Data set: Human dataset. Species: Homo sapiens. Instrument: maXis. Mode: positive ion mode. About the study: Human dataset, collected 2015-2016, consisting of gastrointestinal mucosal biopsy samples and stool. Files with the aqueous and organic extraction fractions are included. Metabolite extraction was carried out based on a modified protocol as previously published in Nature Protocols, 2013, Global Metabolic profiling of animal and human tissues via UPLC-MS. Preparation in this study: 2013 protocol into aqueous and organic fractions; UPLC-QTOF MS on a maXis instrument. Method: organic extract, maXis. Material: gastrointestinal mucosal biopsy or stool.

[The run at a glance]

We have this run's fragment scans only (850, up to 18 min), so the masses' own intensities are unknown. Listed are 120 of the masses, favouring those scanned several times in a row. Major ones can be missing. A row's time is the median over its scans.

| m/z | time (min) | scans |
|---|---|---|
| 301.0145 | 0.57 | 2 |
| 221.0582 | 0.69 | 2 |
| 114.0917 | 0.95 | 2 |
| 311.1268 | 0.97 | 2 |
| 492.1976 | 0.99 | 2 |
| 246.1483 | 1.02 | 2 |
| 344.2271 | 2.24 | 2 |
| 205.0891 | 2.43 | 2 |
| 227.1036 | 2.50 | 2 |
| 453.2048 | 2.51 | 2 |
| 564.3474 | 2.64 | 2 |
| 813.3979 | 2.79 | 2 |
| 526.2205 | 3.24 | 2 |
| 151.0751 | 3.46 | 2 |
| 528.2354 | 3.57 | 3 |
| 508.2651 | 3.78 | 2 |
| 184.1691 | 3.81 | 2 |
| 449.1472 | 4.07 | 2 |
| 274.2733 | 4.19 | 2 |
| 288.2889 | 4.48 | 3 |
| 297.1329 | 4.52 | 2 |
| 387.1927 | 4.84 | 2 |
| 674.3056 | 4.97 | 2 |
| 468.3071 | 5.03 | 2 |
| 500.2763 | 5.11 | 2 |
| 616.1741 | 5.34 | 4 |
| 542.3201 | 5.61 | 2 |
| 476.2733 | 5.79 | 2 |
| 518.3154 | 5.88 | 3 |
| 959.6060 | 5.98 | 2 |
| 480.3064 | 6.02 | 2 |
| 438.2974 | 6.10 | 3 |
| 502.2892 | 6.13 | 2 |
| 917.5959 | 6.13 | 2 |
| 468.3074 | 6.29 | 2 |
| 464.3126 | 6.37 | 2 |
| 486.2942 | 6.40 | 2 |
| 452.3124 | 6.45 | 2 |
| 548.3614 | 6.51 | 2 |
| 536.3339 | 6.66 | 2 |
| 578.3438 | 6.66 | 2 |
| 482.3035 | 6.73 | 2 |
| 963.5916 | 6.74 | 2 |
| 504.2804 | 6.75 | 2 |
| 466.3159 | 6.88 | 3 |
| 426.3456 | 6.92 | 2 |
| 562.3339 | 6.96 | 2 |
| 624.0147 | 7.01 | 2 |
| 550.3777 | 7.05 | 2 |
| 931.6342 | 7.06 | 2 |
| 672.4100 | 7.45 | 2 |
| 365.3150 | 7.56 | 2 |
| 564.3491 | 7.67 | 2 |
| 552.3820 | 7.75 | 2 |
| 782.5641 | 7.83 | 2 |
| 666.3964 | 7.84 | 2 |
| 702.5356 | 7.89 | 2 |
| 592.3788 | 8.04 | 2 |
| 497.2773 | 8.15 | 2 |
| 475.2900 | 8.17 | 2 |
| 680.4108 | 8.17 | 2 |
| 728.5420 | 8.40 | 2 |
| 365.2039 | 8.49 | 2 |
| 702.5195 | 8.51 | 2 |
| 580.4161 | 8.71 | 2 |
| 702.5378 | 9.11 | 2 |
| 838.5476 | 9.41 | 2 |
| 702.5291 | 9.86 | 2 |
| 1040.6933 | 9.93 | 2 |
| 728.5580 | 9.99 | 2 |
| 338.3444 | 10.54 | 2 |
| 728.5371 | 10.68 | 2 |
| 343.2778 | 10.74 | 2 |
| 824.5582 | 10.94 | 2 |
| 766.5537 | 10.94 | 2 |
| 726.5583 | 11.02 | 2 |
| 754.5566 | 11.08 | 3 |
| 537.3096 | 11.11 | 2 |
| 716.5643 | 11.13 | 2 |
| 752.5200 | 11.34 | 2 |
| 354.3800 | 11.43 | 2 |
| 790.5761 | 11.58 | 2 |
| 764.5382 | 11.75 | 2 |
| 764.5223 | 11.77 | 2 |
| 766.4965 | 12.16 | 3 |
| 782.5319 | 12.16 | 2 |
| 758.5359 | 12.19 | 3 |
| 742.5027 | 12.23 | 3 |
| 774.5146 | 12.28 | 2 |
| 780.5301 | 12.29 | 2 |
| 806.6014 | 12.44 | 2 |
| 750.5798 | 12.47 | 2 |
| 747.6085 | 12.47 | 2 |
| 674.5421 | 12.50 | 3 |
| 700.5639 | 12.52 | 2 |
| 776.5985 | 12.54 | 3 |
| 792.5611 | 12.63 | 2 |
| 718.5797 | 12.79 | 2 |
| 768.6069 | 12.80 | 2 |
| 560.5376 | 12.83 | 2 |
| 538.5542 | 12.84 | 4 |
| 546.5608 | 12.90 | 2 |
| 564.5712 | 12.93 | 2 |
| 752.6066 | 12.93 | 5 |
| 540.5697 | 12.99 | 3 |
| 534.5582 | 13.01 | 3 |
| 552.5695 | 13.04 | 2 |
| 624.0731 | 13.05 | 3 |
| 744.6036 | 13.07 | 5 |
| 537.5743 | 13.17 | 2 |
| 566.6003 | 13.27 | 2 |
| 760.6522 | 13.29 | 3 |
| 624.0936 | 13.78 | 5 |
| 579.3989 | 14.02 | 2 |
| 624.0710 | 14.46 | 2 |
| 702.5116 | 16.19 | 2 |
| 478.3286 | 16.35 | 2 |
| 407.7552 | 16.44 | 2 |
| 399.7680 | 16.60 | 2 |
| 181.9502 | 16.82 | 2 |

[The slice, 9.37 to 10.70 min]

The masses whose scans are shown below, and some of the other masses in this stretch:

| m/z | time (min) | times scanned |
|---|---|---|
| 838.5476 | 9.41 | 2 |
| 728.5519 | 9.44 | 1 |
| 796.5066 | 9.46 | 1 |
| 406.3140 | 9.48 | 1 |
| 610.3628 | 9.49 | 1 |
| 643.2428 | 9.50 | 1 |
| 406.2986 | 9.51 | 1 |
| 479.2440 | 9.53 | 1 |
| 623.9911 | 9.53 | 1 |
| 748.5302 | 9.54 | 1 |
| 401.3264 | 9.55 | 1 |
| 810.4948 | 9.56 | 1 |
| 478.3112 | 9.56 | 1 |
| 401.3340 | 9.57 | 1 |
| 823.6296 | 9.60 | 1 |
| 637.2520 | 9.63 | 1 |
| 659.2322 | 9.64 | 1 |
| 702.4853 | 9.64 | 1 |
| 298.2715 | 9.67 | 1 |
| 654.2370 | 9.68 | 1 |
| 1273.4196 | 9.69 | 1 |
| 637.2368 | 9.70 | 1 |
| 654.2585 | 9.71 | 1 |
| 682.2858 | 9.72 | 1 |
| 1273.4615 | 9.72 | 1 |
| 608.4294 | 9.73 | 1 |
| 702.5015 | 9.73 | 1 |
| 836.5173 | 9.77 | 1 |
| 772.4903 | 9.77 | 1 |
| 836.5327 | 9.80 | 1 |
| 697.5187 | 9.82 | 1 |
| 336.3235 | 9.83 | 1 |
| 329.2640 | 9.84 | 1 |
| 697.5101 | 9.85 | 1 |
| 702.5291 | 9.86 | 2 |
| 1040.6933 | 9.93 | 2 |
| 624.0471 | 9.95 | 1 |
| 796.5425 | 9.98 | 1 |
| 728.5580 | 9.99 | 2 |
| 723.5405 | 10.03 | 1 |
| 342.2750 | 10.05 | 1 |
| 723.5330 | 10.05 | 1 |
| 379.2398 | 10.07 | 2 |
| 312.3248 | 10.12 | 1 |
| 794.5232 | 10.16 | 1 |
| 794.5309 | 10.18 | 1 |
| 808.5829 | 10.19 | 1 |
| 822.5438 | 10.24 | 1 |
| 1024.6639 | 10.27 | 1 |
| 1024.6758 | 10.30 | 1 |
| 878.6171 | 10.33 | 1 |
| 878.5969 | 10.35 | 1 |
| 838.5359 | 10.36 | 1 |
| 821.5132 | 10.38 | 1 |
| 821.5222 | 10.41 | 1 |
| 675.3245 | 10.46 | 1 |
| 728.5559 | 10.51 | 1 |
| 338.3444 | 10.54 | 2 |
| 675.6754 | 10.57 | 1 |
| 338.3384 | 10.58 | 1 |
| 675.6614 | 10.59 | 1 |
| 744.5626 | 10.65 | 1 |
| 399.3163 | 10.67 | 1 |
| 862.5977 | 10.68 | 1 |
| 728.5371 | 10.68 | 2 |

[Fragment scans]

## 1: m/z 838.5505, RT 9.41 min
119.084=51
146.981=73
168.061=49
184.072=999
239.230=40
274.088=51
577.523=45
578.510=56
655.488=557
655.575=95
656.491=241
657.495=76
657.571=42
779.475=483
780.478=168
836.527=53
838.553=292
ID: Tentative composition C46H81NO10P+. Likely class: Glycerophospholipids. A better scan would help confirm this.
Assigned peaks: 119.084: C9H11+ | 578.510: C36H68NO4+ | 838.553: precursor

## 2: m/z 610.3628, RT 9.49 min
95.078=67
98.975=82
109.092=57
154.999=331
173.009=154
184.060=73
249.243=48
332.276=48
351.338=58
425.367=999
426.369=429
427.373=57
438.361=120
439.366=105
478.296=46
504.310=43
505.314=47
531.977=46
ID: Tentative composition C31H54NaO10+. The selected precursor is its M+1 isotope peak.

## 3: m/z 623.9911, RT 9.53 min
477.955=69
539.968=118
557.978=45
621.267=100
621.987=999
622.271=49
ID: Likely inorganic or metal-containing ion.

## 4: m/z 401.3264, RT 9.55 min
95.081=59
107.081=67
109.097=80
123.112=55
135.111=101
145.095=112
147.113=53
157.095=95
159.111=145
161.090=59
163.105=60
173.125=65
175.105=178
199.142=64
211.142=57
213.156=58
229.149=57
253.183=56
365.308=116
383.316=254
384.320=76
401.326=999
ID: Neutral losses: H2O to 383.316. Low-mass fragments fit 161.090 C6H13N2O3+, 145.095 C6H13N2O2+, 135.111 C5H15N2O2+.

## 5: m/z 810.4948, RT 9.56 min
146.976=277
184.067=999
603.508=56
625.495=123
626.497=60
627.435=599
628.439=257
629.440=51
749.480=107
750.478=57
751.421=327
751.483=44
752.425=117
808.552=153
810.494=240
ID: Tentative composition C45H74NNaO8P+. This ion alone may not settle the call.

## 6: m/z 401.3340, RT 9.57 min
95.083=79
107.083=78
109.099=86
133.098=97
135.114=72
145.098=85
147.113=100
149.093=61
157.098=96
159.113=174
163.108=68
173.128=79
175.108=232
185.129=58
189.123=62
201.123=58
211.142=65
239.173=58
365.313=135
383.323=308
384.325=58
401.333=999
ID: Neutral losses: H2O to 383.323, 2 H2O to 365.313. Ranked ion formulas (unconfirmed): C22H45N2O4+ 0.39.

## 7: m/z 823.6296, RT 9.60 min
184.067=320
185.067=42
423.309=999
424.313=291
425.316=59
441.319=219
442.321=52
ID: Tentative composition C46H88NaO10+.

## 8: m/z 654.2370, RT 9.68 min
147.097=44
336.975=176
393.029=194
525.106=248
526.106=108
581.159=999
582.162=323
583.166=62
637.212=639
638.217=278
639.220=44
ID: Neutral losses: NH3 to 637.212.

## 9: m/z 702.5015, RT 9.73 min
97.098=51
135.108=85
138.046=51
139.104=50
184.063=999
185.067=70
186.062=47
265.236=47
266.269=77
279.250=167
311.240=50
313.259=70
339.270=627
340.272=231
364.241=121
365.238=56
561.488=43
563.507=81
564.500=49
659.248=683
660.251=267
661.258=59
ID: Tentative composition C38H73NO8P+.
Assigned peaks: 339.270: C24H35O+ | 561.488: C36H65O4+ loss of C2H8NO4P

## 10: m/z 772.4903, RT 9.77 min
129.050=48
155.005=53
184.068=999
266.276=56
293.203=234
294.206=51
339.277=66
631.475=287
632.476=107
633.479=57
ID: Tentative composition C44H71NO8P+. Much of the strong signal is not assigned to this ion.

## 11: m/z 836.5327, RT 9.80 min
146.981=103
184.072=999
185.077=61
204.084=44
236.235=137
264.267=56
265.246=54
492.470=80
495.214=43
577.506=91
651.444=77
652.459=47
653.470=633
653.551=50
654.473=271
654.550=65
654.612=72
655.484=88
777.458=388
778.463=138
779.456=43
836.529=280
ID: Tentative composition C44H80NNaO10P+. This ion alone may not settle the call.
Assigned peaks: 146.981: C2H5NaO4P+ | 777.458: C41H71NaO10P+ loss of C3H9N | 836.529: precursor

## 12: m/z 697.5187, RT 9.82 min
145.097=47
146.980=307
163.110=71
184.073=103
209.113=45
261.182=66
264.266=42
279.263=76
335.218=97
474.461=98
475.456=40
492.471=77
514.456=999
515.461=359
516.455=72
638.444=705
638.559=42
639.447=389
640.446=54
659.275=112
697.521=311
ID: Likely formula C37H75N2O6P ([M+Na]+, ion C37H75N2NaO6P+).
Assigned peaks: 279.263: C17H36NaO+ | 638.444: C34H66NNaO6P+ loss of C3H9N | 639.447: C33H65N2NaO6P+ loss of C4H10 | 697.521: precursor

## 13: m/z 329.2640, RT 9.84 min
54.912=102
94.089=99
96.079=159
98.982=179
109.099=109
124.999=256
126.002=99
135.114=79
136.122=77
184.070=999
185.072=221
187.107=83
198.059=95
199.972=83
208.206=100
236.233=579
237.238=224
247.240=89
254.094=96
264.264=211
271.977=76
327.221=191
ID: No confident match or formula.

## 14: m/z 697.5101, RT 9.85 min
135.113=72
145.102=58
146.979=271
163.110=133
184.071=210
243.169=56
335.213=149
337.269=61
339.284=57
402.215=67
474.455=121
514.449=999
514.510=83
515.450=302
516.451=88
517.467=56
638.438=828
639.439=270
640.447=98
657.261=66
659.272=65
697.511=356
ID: Neutral losses: C3H9N to 638.438. Low-mass fragments fit 145.102 C11H13+.

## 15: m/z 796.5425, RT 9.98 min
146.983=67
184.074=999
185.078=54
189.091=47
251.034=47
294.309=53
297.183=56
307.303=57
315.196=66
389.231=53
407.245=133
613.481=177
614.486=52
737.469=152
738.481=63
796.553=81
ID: Tentative composition C42H80NNaO9P+. This ion alone may not settle the call.
Assigned peaks: 146.983: C4H4O4P+ | 189.091: C12H13O2+ | 315.196: C20H27O3+ | 737.469: C39H71NaO9P+ loss of C3H9N

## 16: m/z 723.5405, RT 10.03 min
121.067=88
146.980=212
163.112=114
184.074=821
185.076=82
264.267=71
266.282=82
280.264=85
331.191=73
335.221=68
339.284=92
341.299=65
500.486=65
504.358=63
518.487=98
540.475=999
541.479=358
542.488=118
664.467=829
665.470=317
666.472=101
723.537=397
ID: Likely formula C39H77N2O6P ([M+Na]+, ion C39H77N2NaO6P+). Likely class: Sphingolipids.
Assigned peaks: 163.112: C11H15O+ | 266.282: C18H36N+ | 280.264: C18H34NO+ | 339.284: C19H40NaO3+ | 504.358: C28H52NNaO3P+ | 664.467: C36H68NNaO6P+ loss of C3H9N | 723.537: precursor

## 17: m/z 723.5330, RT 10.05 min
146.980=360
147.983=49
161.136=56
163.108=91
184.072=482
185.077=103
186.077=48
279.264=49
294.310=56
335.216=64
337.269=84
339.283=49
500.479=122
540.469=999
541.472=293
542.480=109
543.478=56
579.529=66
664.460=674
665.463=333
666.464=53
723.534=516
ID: Likely formula C39H77N2O6P ([M+Na]+, ion C39H77N2NaO6P+). Likely class: Sphingolipids. A better scan would help confirm this.
Assigned peaks: 279.264: C17H36NaO+ | 339.283: C19H40NaO3+ | 664.460: C36H68NNaO6P+ loss of C3H9N | 723.534: precursor

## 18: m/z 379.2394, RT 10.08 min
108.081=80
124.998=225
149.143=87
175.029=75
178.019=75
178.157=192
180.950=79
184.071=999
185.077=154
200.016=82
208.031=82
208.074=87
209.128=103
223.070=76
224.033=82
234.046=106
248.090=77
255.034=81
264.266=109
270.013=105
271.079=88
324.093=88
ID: Low-mass fragments fit 108.081 C7H10N+.

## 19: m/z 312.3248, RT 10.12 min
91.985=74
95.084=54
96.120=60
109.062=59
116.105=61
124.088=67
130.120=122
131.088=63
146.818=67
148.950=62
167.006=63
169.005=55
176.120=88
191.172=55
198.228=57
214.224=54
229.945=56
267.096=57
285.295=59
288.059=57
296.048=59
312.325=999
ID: Tentative composition C20H42NO+. A better scan would help confirm this.

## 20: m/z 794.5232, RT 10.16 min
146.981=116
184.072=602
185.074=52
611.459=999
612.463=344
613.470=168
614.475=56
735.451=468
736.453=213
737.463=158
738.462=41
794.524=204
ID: Tentatively the lipid PC 34:3;O (C42H78NO9P, [M+Na]+). A better scan would help confirm this.
Assigned peaks: 146.981: C2H5NaO4P+ | 735.451: C39H69NaO9P+ loss of C3H9N | 738.462: C38H70NNaO9P+ loss of C4H8 | 794.524: precursor

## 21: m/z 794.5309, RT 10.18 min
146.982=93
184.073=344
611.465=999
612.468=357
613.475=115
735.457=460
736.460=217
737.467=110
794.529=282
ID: Tentative composition C42H78NNaO9P+. A better scan would help confirm this.
Assigned peaks: 735.457: C39H69NaO9P+ loss of C3H9N | 737.467: C39H71NaO9P+ loss of C3H7N | 794.529: precursor

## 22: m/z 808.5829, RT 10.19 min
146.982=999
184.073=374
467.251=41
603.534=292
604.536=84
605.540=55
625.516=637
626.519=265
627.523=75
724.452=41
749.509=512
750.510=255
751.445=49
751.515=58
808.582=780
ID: The ion is C44H84NNaO8P+. Likely class: Glycerophospholipids.
Assigned peaks: 146.982: C2H5NaO4P+ | 467.251: C23H41NaO6P+ | 749.509: C41H75NaO8P+ loss of C3H9N | 808.582: precursor

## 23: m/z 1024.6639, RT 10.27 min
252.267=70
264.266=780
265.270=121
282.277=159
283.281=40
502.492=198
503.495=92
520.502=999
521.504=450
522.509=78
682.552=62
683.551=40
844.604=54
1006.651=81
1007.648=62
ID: The ion is C52H98NO18+. Much of the strong signal is not assigned to this ion.

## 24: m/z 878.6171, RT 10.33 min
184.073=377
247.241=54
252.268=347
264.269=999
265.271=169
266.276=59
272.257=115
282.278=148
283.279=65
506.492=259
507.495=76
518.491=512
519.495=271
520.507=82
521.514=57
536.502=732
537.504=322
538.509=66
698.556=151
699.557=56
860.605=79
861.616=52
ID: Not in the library, but it fragments like Hex2Cer 34:1;O2 offset by +15.9949 = +O. 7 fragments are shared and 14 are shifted. Formula C46H87NO14, [M+H]+. Probably an extra oxygen (hydroxylated or oxidized form); the site is not known. Treat the relationship as a lead only.
Assigned peaks: 247.241: C18H31+ | 252.268: C17H34N+ | 264.269: C18H34N+ | 272.257: C16H34NO2+ | 282.278: C18H36NO+ | 506.492: C33H64NO2+ | 518.491: C34H64NO2+ | 520.507: C34H66NO2+ | 536.502: C34H66NO3+ | 698.556: C40H76NO8+ loss of C6H12O6 | 860.605: C46H86NO13+ loss of H2O

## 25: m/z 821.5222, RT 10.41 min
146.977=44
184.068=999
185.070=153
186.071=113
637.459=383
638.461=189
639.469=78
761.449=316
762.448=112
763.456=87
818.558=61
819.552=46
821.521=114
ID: Tentative composition C44H79NaO10P+. This ion alone may not settle the call. Much of the strong signal is not assigned to this ion.

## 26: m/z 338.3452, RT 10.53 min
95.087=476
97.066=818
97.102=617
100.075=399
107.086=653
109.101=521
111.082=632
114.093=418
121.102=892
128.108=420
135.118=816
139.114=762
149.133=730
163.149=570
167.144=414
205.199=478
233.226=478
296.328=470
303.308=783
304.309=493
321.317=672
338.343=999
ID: Neutral losses: NH3 to 321.317, H2O + NH3 to 303.308. Low-mass fragments fit 167.144 C11H19O+, 128.108 C7H14NO+, 121.102 C9H13+, 109.101 C8H13+, 107.086 C8H11+, 97.102 C7H13+, 97.066 C6H9O+, 95.087 C7H11+.

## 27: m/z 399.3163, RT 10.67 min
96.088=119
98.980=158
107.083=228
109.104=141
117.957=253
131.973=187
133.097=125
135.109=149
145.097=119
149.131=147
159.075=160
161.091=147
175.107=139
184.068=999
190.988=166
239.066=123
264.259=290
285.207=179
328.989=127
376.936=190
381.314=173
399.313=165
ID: Low-mass fragments fit 161.091 C6H13N2O3+.

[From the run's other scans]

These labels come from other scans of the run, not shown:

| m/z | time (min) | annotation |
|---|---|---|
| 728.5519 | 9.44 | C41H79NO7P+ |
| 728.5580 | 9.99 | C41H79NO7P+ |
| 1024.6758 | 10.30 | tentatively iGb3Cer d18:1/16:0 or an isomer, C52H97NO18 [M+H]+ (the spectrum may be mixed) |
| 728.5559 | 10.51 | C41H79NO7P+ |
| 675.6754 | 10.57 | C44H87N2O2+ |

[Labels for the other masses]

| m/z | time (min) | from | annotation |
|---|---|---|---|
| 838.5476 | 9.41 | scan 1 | tentatively C46H81NO10P+ |
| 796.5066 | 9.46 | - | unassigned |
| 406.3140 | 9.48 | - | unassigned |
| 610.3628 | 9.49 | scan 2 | perhaps an isotope peak of C31H54NaO10+ |
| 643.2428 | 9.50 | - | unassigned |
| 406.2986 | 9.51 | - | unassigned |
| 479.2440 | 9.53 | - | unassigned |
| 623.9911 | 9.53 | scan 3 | probably an inorganic or metal-containing ion |
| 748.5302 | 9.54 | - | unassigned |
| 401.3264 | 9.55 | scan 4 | unassigned |
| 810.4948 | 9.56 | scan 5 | tentatively C45H74NNaO8P+ |
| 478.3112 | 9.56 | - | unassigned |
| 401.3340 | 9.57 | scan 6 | unassigned |
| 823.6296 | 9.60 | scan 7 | tentatively C46H88NaO10+ |
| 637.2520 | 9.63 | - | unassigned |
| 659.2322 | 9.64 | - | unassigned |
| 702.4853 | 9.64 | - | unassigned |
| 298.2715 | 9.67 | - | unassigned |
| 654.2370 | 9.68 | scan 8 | unassigned |
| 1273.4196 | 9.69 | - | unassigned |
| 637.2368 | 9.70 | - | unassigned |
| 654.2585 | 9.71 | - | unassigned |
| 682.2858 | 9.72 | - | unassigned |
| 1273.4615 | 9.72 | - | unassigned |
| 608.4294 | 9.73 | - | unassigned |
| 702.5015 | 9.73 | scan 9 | tentatively C38H73NO8P+ |
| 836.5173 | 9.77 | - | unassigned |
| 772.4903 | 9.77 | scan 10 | tentatively C44H71NO8P+ (the spectrum may be mixed) |
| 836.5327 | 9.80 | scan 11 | tentatively C44H80NNaO10P+ |
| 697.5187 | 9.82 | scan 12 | probably C37H75N2O6P [M+Na]+ |
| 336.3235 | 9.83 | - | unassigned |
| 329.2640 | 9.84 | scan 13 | unassigned |
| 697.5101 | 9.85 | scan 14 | unassigned |
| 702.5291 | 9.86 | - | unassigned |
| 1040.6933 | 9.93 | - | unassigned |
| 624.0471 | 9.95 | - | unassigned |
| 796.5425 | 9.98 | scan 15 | tentatively C42H80NNaO9P+ |
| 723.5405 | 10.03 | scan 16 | probably C39H77N2O6P [M+Na]+ |
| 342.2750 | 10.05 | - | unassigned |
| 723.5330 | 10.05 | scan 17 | probably C39H77N2O6P [M+Na]+ |
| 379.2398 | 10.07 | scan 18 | unassigned |
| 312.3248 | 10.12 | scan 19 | tentatively C20H42NO+ |
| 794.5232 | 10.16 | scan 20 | tentatively PC 34:3;O, C42H78NO9P [M+Na]+ |
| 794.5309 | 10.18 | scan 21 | tentatively C42H78NNaO9P+ |
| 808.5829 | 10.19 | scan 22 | C44H84NNaO8P+ |
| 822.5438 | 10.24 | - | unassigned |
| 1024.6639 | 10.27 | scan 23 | probably C52H98NO18+ (the spectrum may be mixed) |
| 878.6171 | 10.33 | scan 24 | probably C46H87NO14 [M+H]+ |
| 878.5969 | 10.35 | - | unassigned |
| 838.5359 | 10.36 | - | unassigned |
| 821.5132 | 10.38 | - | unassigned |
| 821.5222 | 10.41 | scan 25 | tentatively C44H79NaO10P+ (the spectrum may be mixed) |
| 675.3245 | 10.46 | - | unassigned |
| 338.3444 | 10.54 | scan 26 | unassigned |
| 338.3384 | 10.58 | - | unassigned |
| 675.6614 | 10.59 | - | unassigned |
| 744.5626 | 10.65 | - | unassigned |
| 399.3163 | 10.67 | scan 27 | unassigned |
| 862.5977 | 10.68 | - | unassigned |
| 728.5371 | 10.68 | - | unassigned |